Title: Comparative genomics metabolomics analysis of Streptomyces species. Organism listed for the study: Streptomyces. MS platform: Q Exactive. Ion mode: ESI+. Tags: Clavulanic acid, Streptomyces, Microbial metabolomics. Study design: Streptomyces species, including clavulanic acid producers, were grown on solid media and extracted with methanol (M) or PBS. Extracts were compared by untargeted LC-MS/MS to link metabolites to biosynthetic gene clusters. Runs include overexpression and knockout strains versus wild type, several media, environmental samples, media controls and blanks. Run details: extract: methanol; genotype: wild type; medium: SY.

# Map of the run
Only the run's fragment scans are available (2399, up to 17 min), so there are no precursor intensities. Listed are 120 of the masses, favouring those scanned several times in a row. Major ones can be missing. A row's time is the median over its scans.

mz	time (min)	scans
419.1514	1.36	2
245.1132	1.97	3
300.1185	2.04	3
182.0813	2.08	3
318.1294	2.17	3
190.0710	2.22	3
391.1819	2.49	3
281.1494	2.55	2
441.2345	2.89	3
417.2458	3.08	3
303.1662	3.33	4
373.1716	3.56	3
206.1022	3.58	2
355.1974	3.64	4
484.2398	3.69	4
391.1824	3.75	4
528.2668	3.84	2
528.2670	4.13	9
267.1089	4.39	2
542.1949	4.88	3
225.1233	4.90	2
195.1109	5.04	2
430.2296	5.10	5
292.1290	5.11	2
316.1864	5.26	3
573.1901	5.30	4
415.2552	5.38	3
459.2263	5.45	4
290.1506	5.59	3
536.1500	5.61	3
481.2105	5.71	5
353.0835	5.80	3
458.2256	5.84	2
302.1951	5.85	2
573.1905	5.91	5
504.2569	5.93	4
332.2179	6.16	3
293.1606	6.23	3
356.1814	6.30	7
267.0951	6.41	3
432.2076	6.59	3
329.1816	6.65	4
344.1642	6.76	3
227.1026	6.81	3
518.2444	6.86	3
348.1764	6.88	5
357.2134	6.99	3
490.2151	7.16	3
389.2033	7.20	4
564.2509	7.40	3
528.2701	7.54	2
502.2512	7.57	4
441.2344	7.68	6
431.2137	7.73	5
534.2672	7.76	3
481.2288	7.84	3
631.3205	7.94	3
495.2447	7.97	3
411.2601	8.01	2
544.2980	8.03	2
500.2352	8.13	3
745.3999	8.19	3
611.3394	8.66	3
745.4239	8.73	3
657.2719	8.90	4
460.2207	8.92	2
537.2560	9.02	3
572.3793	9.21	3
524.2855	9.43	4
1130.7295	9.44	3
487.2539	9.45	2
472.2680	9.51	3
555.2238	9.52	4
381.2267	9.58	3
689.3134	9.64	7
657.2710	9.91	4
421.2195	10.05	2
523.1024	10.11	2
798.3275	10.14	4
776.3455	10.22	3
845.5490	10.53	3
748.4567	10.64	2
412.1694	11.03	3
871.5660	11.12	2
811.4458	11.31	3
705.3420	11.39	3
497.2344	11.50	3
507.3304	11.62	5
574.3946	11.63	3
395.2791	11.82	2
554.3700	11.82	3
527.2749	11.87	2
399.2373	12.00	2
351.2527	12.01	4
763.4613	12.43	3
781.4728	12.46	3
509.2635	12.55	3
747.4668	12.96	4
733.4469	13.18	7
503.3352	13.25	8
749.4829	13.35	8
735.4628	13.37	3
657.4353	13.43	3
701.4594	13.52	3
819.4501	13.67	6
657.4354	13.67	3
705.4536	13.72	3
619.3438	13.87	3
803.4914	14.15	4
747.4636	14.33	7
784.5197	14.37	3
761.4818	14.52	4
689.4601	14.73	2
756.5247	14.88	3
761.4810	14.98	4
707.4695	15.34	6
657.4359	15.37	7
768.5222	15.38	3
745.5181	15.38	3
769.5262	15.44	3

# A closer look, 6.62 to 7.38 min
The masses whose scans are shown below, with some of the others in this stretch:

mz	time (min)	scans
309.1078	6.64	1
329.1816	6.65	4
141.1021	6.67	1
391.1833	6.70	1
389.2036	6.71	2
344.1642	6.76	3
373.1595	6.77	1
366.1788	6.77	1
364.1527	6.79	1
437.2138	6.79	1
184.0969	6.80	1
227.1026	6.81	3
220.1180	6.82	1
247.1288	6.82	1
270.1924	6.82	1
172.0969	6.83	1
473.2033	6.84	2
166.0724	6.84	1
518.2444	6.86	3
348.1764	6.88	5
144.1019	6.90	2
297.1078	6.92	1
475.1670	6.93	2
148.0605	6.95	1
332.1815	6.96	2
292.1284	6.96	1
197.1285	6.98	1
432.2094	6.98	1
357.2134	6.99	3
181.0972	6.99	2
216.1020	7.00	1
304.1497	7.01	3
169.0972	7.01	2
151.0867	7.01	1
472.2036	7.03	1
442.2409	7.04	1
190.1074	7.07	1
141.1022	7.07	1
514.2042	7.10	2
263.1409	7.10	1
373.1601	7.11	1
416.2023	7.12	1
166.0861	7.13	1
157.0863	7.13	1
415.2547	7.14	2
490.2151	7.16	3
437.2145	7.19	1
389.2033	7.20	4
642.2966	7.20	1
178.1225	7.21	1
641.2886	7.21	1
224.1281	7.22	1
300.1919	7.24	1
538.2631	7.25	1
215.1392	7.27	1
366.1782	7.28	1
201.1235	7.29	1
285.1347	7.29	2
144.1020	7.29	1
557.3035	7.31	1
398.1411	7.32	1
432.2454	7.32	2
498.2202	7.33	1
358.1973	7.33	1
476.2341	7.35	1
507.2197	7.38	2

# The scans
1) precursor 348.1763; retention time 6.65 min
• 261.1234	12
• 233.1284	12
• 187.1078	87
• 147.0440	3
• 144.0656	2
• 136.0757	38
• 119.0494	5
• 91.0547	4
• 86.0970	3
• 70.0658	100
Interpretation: Tentative composition C14H26N3O7+.
Fragment ions: 70.0658: C4H8N+ | 91.0547: C7H7+ | 119.0494: C8H7O+ | 136.0757: C8H10NO+ | 187.1078: C8H15N2O3+ | 233.1284: C13H17N2O2+

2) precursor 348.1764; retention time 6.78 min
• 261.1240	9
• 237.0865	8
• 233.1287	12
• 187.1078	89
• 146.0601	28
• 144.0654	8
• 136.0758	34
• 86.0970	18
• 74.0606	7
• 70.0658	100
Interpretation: Tentative composition C14H26N3O7+.
Fragment ions: 70.0658: C4H8N+ | 74.0606: C3H8NO+ | 86.0970: C5H12N+ | 136.0758: C8H10NO+ | 144.0654: C6H10NO3+ | 146.0601: C9H8NO+ | 187.1078: C8H15N2O3+ | 233.1287: C13H17N2O2+ | 237.0865: C11H13N2O4+

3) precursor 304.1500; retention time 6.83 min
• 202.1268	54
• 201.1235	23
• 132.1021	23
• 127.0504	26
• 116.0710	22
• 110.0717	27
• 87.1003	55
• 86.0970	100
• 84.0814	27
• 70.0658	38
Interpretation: C12H22N3O6+; most likely C12H21N3O6 as [M+H]+. No structure assigned. This scan alone may not settle the call.
Fragment ions: 70.0658: C4H8N+ | 84.0814: C5H10N+ | 86.0970: C5H12N+ | 110.0717: C5H8N3+ | 116.0710: C5H10NO2+ | 127.0504: C5H7N2O2+ | 132.1021: C6H14NO2+ | 201.1235: C9H17N2O3+

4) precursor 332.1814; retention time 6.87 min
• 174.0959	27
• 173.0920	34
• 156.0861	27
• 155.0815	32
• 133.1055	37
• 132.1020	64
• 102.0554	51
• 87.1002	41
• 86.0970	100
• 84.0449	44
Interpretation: C14H26N3O6+; most likely C14H25N3O6 as [M+H]+. No structure assigned.
Possible structures for C14H25N3O6 [M+H]+ (probability): Glu-Ala-Leu, CC(C)CC(NC(=O)C(C)NC(=O)C(N)CCC(=O)O)C(=O)O 10% | Glu-Ala-Ile, CCC(C)C(NC(=O)C(C)NC(=O)C(N)CCC(=O)O)C(=O)O 6% | Ala-Glu-Ile, CCC(C)C(NC(=O)C(CCC(=O)O)NC(=O)C(C)N)C(=O)O 6% | other 78%
Fragment ions: 84.0449: C4H6NO+ | 86.0970: C5H12N+ | 102.0554: C4H8NO2+ | 132.1020: C6H14NO2+ | 155.0815: C7H11N2O2+ | 173.0920: C7H13N2O3+

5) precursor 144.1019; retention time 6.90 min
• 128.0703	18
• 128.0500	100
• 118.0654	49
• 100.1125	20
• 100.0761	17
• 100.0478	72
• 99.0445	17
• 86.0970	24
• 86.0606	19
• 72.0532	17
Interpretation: The ion is C7H14NO2+. Some main peaks are unassigned, so the spectrum may be mixed.

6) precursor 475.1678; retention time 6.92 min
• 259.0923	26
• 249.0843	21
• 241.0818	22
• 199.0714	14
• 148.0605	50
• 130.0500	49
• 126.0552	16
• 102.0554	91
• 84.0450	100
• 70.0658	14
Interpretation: C18H27N4O11+; most likely C18H26N4O11 as [M+H]+. No structure assigned.
Fragment ions: 70.0658: C4H8N+ | 84.0450: C4H6NO+ | 102.0554: C4H8NO2+ | 126.0552: C6H8NO2+ | 130.0500: C5H8NO3+ | 148.0605: C5H10NO4+ | 199.0714: C8H11N2O4+ | 241.0818: C10H13N2O5+ | 249.0843: C7H13N4O6+ | 259.0923: C10H15N2O6+

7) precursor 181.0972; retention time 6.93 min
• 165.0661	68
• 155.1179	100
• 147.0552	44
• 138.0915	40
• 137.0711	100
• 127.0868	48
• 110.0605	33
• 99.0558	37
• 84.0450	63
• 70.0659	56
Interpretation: Tentative composition C9H13N2O2+.
Fragment ions: 70.0659: C4H8N+ | 84.0450: C4H6NO+ (C5H7NO lost) | 99.0558: C4H7N2O+ (C5H6O lost) | 110.0605: C6H8NO+ (C3H5NO lost) | 127.0868: C6H11N2O+ (C3H2O lost) | 137.0711: C7H9N2O+ (C2H4O lost) | 138.0915: C8H12NO+ (HNCO lost) | 147.0552: C8H7N2O+ | 165.0661: C8H9N2O2+ (CH4 lost)

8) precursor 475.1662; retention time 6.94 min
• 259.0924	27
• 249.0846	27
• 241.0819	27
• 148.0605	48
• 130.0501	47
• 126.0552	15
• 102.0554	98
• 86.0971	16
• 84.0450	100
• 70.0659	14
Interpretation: C18H27N4O11+; most likely C18H26N4O11 as [M+H]+. No structure assigned.
Fragment ions: 70.0659: C4H8N+ | 84.0450: C4H6NO+ | 86.0971: C5H12N+ | 102.0554: C4H8NO2+ | 126.0552: C6H8NO2+ | 130.0501: C5H8NO3+ | 148.0605: C5H10NO4+ | 241.0819: C10H13N2O5+ | 259.0924: C10H15N2O6+

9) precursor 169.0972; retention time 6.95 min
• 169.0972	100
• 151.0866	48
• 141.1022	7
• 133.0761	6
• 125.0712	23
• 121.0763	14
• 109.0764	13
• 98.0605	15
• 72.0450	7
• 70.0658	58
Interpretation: Tentatively Cyclo(-Ala-Pro), CC1N=C(O)C2CCCN2C1=O (C8H12N2O2, [M+H]+).
Possible structures for C8H12N2O2 [M+H]+ (probability): Cyclo(-Ala-Pro), CC1N=C(O)C2CCCN2C1=O 54% | N-ethenyl-N-[2-[ethenyl(formyl)amino]ethyl]formamide, C=CN(C=O)CCN(C=C)C=O 3% | 3-[2-[[(Z)-3-oxoprop-1-enyl]amino]ethylamino]prop-2-enal, O=CC=CNCCNC=CC=O 3% | other 40%
Fragment ions: 70.0658: C4H8N+ (C4H5NO2 lost) | 72.0450: C3H6NO+ (C5H7NO lost) | 98.0605: C5H8NO+ (C3H5NO lost) | 109.0764: C6H9N2+ (C2H4O2 lost) | 121.0763: C7H9N2+ (CH4O2 lost) | 125.0712: C6H9N2O+ (C2H4O lost) | 133.0761: C8H9N2+ (2 H2O lost) | 141.1022: C7H13N2O+ (CO lost) | 151.0866: C8H11N2O+ (H2O lost) | 169.0972: C8H13N2O2+ precursor

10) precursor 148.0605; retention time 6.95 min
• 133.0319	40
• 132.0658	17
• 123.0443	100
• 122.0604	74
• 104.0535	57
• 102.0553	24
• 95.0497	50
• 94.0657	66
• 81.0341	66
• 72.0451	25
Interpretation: C5H10NO4+; most likely C5H9NO4 as [M+H]+. No structure assigned. Some main peaks are unassigned, so the spectrum may be mixed.

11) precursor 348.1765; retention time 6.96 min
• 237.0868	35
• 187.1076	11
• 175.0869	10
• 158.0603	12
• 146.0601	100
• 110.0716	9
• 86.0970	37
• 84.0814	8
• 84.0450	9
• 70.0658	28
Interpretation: Tentative composition C14H26N3O7+. This scan alone may not settle the call.
Possible structures for C14H25N3O7 [M+H]+ (probability): Thr-Asp-Ile, CCC(C)C(NC(=O)C(CC(=O)O)NC(=O)C(N)C(C)O)C(=O)O 7% | Leu-Asp-Thr, CC(C)CC(N)C(=O)NC(CC(=O)O)C(=O)NC(C(=O)O)C(C)O 5% | Thr-Asp-Leu, CC(C)CC(NC(=O)C(CC(=O)O)NC(=O)C(N)C(C)O)C(=O)O 5% | Ser-Glu-Ile, CCC(C)C(NC(=O)C(CCC(=O)O)NC(=O)C(N)CO)C(=O)O 4% | Ser-Glu-Leu, CC(C)CC(NC(=O)C(CCC(=O)O)NC(=O)C(N)CO)C(=O)O 3% | other 76%
Fragment ions: 70.0658: C4H8N+ | 84.0450: C4H6NO+ | 84.0814: C5H10N+ | 86.0970: C5H12N+ | 110.0716: C5H8N3+ | 146.0601: C9H8NO+ | 158.0603: C10H8NO+ | 175.0869: C10H11N2O+ | 187.1076: C8H15N2O3+ | 237.0868: C11H13N2O4+

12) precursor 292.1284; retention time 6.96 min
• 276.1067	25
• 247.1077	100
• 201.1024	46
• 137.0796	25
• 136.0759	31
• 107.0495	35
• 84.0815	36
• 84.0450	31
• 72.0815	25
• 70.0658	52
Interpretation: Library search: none. No confident formula. Mass differences fit CH3NO to 247.1077. Low-mass fragments fit 136.0759 C8H10NO+, 107.0495 C7H7O+, 84.0450 C4H6NO+. Often a marker: 136.0759 (tyrosine immonium), 84.0450 (glutamate or glutamine fragment); isomers are possible.

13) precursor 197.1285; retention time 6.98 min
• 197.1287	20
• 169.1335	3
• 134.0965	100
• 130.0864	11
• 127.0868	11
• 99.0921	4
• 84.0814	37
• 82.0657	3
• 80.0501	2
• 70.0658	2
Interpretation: The ion is C10H17N2O2+. Class: Carboxylic acids and derivatives.
Fragment ions: 84.0814: C5H10N+ | 99.0921: C5H11N2+ (C5H6O2 lost) | 127.0868: C6H11N2O+ (C4H6O lost) | 130.0864: C6H12NO2+ (C4H5N lost) | 134.0965: C9H12N+ (CH5NO2 lost) | 197.1287: C10H17N2O2+ precursor

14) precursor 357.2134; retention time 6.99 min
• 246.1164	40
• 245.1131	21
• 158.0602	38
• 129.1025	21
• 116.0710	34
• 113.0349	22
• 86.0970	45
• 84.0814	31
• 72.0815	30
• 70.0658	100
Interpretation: Tentative composition C16H29N4O5+.
Fragment ions: 70.0658: C4H8N+ | 72.0815: C4H10N+ | 84.0814: C5H10N+ | 86.0970: C5H12N+ | 113.0349: C4H5N2O2+ | 116.0710: C5H10NO2+ | 129.1025: C6H13N2O+ | 158.0602: C10H8NO+ | 245.1131: C10H17N2O5+

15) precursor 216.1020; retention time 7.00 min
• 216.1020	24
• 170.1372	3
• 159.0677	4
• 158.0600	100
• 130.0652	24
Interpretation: C13H14NO2+; most likely C13H13NO2 as [M+H]+. No structure assigned.
Fragment ions: 130.0652: C9H8N+ (C4H6O2 lost) | 158.0600: C10H8NO+ (C3H6O lost) | 216.1020: C13H14NO2+ precursor

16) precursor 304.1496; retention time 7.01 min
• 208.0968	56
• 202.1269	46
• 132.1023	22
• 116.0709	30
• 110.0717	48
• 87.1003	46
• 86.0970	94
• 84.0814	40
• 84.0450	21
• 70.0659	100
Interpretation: C12H22N3O6+; most likely C12H21N3O6 as [M+H]+. No structure assigned. This scan alone may not settle the call.
Fragment ions: 70.0659: C4H8N+ | 84.0450: C4H6NO+ | 84.0814: C5H10N+ | 86.0970: C5H12N+ | 110.0717: C5H8N3+ | 116.0709: C5H10NO2+ | 132.1023: C6H14NO2+ | 208.0968: C11H14NO3+

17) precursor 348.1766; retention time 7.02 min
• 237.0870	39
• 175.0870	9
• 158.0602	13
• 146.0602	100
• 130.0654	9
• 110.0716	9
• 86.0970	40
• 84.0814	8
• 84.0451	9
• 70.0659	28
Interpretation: Tentative composition C14H26N3O7+. This scan alone may not settle the call.
Possible structures for C14H25N3O7 [M+H]+ (probability): Thr-Asp-Ile, CCC(C)C(NC(=O)C(CC(=O)O)NC(=O)C(N)C(C)O)C(=O)O 7% | Leu-Asp-Thr, CC(C)CC(N)C(=O)NC(CC(=O)O)C(=O)NC(C(=O)O)C(C)O 5% | Thr-Asp-Leu, CC(C)CC(NC(=O)C(CC(=O)O)NC(=O)C(N)C(C)O)C(=O)O 5% | Ser-Glu-Ile, CCC(C)C(NC(=O)C(CCC(=O)O)NC(=O)C(N)CO)C(=O)O 4% | Ser-Glu-Leu, CC(C)CC(NC(=O)C(CCC(=O)O)NC(=O)C(N)CO)C(=O)O 3% | other 76%
Fragment ions: 70.0659: C4H8N+ | 84.0451: C4H6NO+ | 84.0814: C5H10N+ | 86.0970: C5H12N+ | 110.0716: C5H8N3+ | 130.0654: C9H8N+ | 146.0602: C9H8NO+ | 158.0602: C10H8NO+ | 175.0870: C10H11N2O+ | 237.0870: C11H13N2O4+

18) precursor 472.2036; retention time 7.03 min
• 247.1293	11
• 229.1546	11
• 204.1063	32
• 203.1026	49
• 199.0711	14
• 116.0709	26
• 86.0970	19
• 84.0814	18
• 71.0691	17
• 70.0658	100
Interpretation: Tentative composition C19H30N5O9+. The call may need more than this one scan.
Fragment ions: 70.0658: C4H8N+ | 84.0814: C5H10N+ | 86.0970: C5H12N+ | 116.0709: C5H10NO2+ | 199.0711: C8H11N2O4+ | 203.1026: C8H15N2O4+ | 229.1546: C11H21N2O3+ | 247.1293: C10H19N2O5+

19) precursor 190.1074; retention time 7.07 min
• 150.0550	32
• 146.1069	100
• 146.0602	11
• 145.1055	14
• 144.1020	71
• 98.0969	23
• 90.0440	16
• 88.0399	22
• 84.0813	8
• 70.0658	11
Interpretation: The ion is C8H16NO4+. Some main peaks are unassigned, so the spectrum may be mixed.

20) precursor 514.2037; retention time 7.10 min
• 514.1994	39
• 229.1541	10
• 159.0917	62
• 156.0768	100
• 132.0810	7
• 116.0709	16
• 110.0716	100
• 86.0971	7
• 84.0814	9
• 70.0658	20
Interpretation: C23H28N7O7+; most likely C23H27N7O7 as [M+H]+. No structure assigned.
Possible structures for C23H27N7O7 [M+H]+ (probability): NC(CC(=O)O)C(=O)NCC(=O)NC(Cc1c[nH]c2ccccc12)C(=O)NC(Cc1cnc[nH]1)C(=O)O (in silico) 11% | other 89%
Fragment ions: 70.0658: C4H8N+ | 84.0814: C5H10N+ | 86.0971: C5H12N+ | 110.0716: C5H8N3+ | 116.0709: C5H10NO2+ | 132.0810: C9H10N+ | 156.0768: C6H10N3O2+ | 159.0917: C10H11N2+ | 514.1994: C23H28N7O7+ precursor

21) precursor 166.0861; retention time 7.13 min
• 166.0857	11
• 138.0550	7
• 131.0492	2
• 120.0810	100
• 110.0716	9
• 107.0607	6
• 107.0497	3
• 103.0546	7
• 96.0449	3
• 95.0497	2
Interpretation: The ion is C9H12NO2+.
Fragment ions: 103.0546: C8H7+ (CH5NO2 lost) | 120.0810: C8H10N+ (CH2O2 lost) | 138.0550: C7H8NO2+ (C2H4 lost) | 166.0857: C9H12NO2+ precursor

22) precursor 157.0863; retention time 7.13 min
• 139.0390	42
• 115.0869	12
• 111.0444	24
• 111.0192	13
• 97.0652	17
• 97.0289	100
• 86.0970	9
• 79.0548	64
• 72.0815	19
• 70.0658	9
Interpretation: Tentative composition C8H13O3+.
Fragment ions: 79.0548: C6H7+ (C2H6O3 lost) | 97.0289: C5H5O2+ (C3H8O lost) | 97.0652: C6H9O+ (C2H4O2 lost) | 111.0444: C6H7O2+ (C2H6O lost)

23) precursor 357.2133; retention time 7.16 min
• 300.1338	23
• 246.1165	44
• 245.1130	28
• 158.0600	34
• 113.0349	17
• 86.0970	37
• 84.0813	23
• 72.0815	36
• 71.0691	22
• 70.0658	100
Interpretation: Tentative composition C16H29N4O5+.
Fragment ions: 70.0658: C4H8N+ | 72.0815: C4H10N+ | 84.0813: C5H10N+ | 86.0970: C5H12N+ | 113.0349: C4H5N2O2+ | 158.0600: C10H8NO+ | 245.1130: C10H17N2O5+

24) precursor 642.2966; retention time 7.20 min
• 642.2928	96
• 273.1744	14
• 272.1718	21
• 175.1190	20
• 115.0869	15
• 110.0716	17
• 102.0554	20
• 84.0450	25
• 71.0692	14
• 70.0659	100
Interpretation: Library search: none. No confident formula. Low-mass fragments fit 115.0869 C5H11N2O+, 110.0716 C5H8N3+, 102.0554 C4H8NO2+, 84.0450 C4H6NO+. Often a marker: 110.0716 (histidine immonium), 84.0450 (glutamate or glutamine fragment); isomers are possible.

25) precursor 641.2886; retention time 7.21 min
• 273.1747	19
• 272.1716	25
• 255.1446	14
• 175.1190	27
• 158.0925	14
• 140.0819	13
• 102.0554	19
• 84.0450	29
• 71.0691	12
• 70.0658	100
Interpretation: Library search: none. No confident formula. Low-mass fragments fit 158.0925 C6H12N3O2+, 140.0819 C6H10N3O+, 102.0554 C4H8NO2+, 84.0450 C4H6NO+. Often a marker: 84.0450 (glutamate or glutamine fragment); isomers are possible.

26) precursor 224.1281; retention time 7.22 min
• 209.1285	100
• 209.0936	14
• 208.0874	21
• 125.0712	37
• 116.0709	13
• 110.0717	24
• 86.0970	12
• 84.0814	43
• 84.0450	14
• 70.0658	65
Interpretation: Tentative composition C12H18NO3+. Some main peaks are unassigned, so the spectrum may be mixed.

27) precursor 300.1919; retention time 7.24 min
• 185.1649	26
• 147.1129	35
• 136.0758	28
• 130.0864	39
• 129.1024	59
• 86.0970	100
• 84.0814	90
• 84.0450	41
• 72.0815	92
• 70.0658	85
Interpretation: C14H26N3O4+; most likely C14H25N3O4 as [M+H]+. No structure assigned.
Fragment ions: 70.0658: C4H8N+ | 72.0815: C4H10N+ | 84.0450: C4H6NO+ | 84.0814: C5H10N+ | 86.0970: C5H12N+ | 129.1024: C6H13N2O+ | 130.0864: C6H12NO2+ | 136.0758: C8H10NO+ | 147.1129: C6H15N2O2+ | 185.1649: C10H21N2O+

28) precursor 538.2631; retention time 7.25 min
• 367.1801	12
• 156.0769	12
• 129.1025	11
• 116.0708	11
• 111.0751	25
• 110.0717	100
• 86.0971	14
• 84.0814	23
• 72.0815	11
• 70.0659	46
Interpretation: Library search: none. No confident formula. Low-mass fragments fit 156.0769 C6H10N3O2+, 129.1025 C6H13N2O+, 116.0708 C5H10NO2+, 110.0717 C5H8N3+, 86.0971 C5H12N+, 84.0814 C5H10N+. Often a marker: 110.0717 (histidine immonium), 84.0814 (lysine or pipecolate immonium); isomers are possible.

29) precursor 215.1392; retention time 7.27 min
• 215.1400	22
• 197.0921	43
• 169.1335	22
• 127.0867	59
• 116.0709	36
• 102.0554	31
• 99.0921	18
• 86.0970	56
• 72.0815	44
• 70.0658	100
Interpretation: C10H19N2O3+; most likely C10H18N2O3 as [M+H]+. No structure assigned.
Fragment ions: 70.0658: C4H8N+ | 72.0815: C4H10N+ | 86.0970: C5H12N+ | 99.0921: C5H11N2+ | 102.0554: C4H8NO2+ | 116.0709: C5H10NO2+ (C5H9NO lost) | 127.0867: C6H11N2O+ (C4H8O2 lost) | 169.1335: C9H17N2O+ (CH2O2 lost) | 215.1400: C10H19N2O3+ precursor

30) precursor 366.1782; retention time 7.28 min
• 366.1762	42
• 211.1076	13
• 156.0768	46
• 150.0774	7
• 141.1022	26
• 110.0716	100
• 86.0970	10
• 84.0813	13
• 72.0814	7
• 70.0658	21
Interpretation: C16H24N5O5+; most likely C16H23N5O5 as [M+H]+. No structure assigned.
Fragment ions: 70.0658: C4H8N+ | 72.0814: C4H10N+ | 84.0813: C5H10N+ | 86.0970: C5H12N+ | 110.0716: C5H8N3+ | 141.1022: C7H13N2O+ | 150.0774: C6H8N5+ | 156.0768: C6H10N3O2+ | 211.1076: C10H15N2O3+ | 366.1762: C16H24N5O5+ precursor

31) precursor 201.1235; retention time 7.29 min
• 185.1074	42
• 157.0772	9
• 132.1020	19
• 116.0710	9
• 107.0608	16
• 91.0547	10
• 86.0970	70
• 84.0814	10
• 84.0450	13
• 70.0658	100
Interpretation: C9H17N2O3+; most likely C9H16N2O3 as [M+H]+. No structure assigned.
Fragment ions: 70.0658: C4H8N+ | 84.0450: C4H6NO+ | 84.0814: C5H10N+ | 86.0970: C5H12N+ | 91.0547: C7H7+ | 107.0608: C6H7N2+ | 116.0710: C5H10NO2+ (C4H7NO lost) | 132.1020: C6H14NO2+ (C3H3NO lost)

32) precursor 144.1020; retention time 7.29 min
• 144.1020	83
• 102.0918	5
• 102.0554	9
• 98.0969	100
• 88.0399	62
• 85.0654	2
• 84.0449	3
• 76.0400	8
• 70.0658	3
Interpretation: The ion is C7H14NO2+.
Fragment ions: 76.0400: C2H6NO2+ (C5H8 lost) | 88.0399: C3H6NO2+ (C4H8 lost) | 98.0969: C6H12N+ (CH2O2 lost) | 102.0554: C4H8NO2+ (C3H6 lost) | 102.0918: C5H12NO+ (C2H2O lost) | 144.1020: C7H14NO2+ precursor

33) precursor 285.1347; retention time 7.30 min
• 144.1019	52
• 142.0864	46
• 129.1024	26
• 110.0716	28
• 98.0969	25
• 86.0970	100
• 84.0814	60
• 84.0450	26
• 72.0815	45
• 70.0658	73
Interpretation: Tentatively CYCLO(-HIS-PHE), O=C1NC(Cc2cnc[nH]2)C(=O)NC1Cc1ccccc1 or a related isomer (C15H16N4O2, [M+H]+). This scan alone may not settle the call.
Fragment ions: 70.0658: C4H8N+ | 72.0815: C4H10N+ | 84.0450: C4H6NO+ | 84.0814: C5H10N+ | 86.0970: C5H12N+ | 98.0969: C6H12N+ | 110.0716: C5H8N3+ | 142.0864: C7H12NO2+

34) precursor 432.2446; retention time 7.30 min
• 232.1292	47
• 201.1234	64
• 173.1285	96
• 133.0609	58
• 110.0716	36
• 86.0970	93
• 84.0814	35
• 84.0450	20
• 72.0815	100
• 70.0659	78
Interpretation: Tentative composition C18H34N5O7+.
Fragment ions: 70.0659: C4H8N+ | 72.0815: C4H10N+ | 84.0450: C4H6NO+ | 84.0814: C5H10N+ | 86.0970: C5H12N+ | 110.0716: C5H8N3+ | 133.0609: C4H9N2O3+ | 173.1285: C8H17N2O2+ | 201.1234: C9H17N2O3+ | 232.1292: C9H18N3O4+

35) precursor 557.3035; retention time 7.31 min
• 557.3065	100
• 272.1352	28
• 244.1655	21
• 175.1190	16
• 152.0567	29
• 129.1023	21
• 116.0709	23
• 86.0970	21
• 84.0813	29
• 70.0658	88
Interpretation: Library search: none. No confident formula. Low-mass fragments fit 129.1023 C6H13N2O+, 116.0709 C5H10NO2+, 86.0970 C5H12N+, 84.0813 C5H10N+. Often a marker: 86.0970 (leucine or isoleucine immonium), 84.0813 (lysine or pipecolate immonium); isomers are possible.

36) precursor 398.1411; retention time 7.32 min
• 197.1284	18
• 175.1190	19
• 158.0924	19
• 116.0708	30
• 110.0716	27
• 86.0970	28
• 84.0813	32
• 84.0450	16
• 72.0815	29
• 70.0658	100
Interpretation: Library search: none. No confident formula. Low-mass fragments fit 158.0924 C6H12N3O2+, 116.0708 C5H10NO2+, 110.0716 C5H8N3+, 86.0970 C5H12N+, 84.0813 C5H10N+, 84.0450 C4H6NO+. Often a marker: 110.0716 (histidine immonium), 86.0970 (leucine or isoleucine immonium), 84.0813 (lysine or pipecolate immonium); isomers are possible.

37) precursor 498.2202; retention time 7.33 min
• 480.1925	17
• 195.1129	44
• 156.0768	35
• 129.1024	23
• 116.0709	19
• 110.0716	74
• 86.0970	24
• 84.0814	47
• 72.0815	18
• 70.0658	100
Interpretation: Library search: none. No confident formula. Low-mass fragments fit 156.0768 C6H10N3O2+, 129.1024 C6H13N2O+, 116.0709 C5H10NO2+, 110.0716 C5H8N3+, 86.0970 C5H12N+, 84.0814 C5H10N+. Often a marker: 110.0716 (histidine immonium), 86.0970 (leucine or isoleucine immonium), 84.0814 (lysine or pipecolate immonium); isomers are possible.

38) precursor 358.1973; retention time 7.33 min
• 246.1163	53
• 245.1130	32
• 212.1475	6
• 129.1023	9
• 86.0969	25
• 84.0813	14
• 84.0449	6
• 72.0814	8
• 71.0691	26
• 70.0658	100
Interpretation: Tentatively Ile-Pro-Glu, CCC(C)C(N)C(=O)N1CCCC1C(=O)NC(CCC(=O)O)C(=O)O or a related isomer (C16H27N3O6, [M+H]+).
Possible structures for C16H27N3O6 [M+H]+ (probability): Ile-Pro-Glu, CCC(C)C(N)C(=O)N1CCCC1C(=O)NC(CCC(=O)O)C(=O)O 12% | Leu-Pro-Glu, CC(C)CC(N)C(=O)N1CCCC1C(=O)NC(CCC(=O)O)C(=O)O 10% | other 78%
Fragment ions: 70.0658: C4H8N+ | 72.0814: C4H10N+ | 84.0449: C4H6NO+ | 84.0813: C5H10N+ | 86.0969: C5H12N+ | 129.1023: C6H13N2O+ | 245.1130: C10H17N2O5+

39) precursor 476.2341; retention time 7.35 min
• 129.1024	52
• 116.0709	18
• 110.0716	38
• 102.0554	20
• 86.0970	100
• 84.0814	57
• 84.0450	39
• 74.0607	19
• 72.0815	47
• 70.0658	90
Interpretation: C19H34N5O9+; most likely C19H33N5O9 as [M+H]+. No structure assigned.
Fragment ions: 70.0658: C4H8N+ | 72.0815: C4H10N+ | 74.0607: C3H8NO+ | 84.0450: C4H6NO+ | 84.0814: C5H10N+ | 86.0970: C5H12N+ | 102.0554: C4H8NO2+ | 110.0716: C5H8N3+ | 116.0709: C5H10NO2+ | 129.1024: C6H13N2O+

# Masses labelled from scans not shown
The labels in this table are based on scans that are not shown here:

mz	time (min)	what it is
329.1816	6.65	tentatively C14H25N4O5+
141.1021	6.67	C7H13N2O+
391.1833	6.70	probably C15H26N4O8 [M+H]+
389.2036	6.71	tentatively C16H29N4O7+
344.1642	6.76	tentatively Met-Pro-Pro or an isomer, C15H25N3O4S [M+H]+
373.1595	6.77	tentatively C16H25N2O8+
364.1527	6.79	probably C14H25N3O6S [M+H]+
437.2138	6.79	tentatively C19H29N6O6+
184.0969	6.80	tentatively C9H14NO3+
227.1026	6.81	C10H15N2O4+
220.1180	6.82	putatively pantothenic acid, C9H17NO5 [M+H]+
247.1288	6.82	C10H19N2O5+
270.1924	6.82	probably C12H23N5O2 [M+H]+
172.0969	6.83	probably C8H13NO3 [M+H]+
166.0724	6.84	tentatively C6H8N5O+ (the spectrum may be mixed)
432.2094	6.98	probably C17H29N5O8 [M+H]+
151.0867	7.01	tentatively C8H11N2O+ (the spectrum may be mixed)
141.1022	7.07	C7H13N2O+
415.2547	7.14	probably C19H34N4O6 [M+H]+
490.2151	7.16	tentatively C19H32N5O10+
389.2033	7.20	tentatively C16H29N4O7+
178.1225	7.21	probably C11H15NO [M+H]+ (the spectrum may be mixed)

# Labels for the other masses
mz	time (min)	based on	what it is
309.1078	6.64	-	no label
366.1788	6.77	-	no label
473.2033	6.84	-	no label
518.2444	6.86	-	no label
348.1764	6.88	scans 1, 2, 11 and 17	tentatively C14H26N3O7+
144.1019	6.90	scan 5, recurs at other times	probably C7H14NO2+ (the spectrum may be mixed) (perhaps background, or a peak's tail)
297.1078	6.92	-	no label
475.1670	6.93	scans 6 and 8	probably C18H26N4O11 [M+H]+
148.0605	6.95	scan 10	probably C5H9NO4 [M+H]+ (the spectrum may be mixed)
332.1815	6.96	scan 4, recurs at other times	probably C14H25N3O6 [M+H]+ (perhaps background, or a peak's tail)
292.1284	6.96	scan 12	no label
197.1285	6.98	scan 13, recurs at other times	C10H17N2O2+ (perhaps background, or a peak's tail)
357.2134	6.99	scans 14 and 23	tentatively C16H29N4O5+
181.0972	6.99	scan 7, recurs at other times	tentatively C9H13N2O2+ (perhaps background, or a peak's tail)
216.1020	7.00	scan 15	probably C13H13NO2 [M+H]+
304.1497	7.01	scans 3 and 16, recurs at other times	probably C12H21N3O6 [M+H]+ (perhaps background, or a peak's tail)
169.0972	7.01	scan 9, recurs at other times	tentatively Cyclo(-Ala-Pro), C8H12N2O2 [M+H]+ (perhaps background, or a peak's tail)
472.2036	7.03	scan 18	tentatively C19H30N5O9+
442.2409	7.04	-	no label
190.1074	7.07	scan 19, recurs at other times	probably C8H16NO4+ (the spectrum may be mixed) (perhaps background, or a peak's tail)
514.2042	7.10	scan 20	probably C23H27N7O7 [M+H]+
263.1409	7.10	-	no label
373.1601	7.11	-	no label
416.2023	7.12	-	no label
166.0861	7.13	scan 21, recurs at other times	C9H12NO2+ (perhaps background, or a peak's tail)
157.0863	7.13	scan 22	tentatively C8H13O3+
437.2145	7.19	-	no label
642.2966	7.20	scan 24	no label
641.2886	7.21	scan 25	no label
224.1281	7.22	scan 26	tentatively C12H18NO3+ (the spectrum may be mixed)
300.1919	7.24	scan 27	probably C14H25N3O4 [M+H]+
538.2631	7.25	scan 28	no label
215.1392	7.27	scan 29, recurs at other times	probably C10H18N2O3 [M+H]+ (perhaps background, or a peak's tail)
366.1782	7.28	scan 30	probably C16H23N5O5 [M+H]+
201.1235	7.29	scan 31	probably C9H16N2O3 [M+H]+
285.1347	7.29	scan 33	tentatively CYCLO(-HIS-PHE) or an isomer, C15H16N4O2 [M+H]+
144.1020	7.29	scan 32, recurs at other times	C7H14NO2+ (perhaps background, or a peak's tail)
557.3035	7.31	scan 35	no label
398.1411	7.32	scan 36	no label
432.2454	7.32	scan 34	tentatively C18H34N5O7+
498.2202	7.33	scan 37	no label
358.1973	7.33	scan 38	tentatively Ile-Pro-Glu or an isomer, C16H27N3O6 [M+H]+
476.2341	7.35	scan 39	probably C19H33N5O9 [M+H]+
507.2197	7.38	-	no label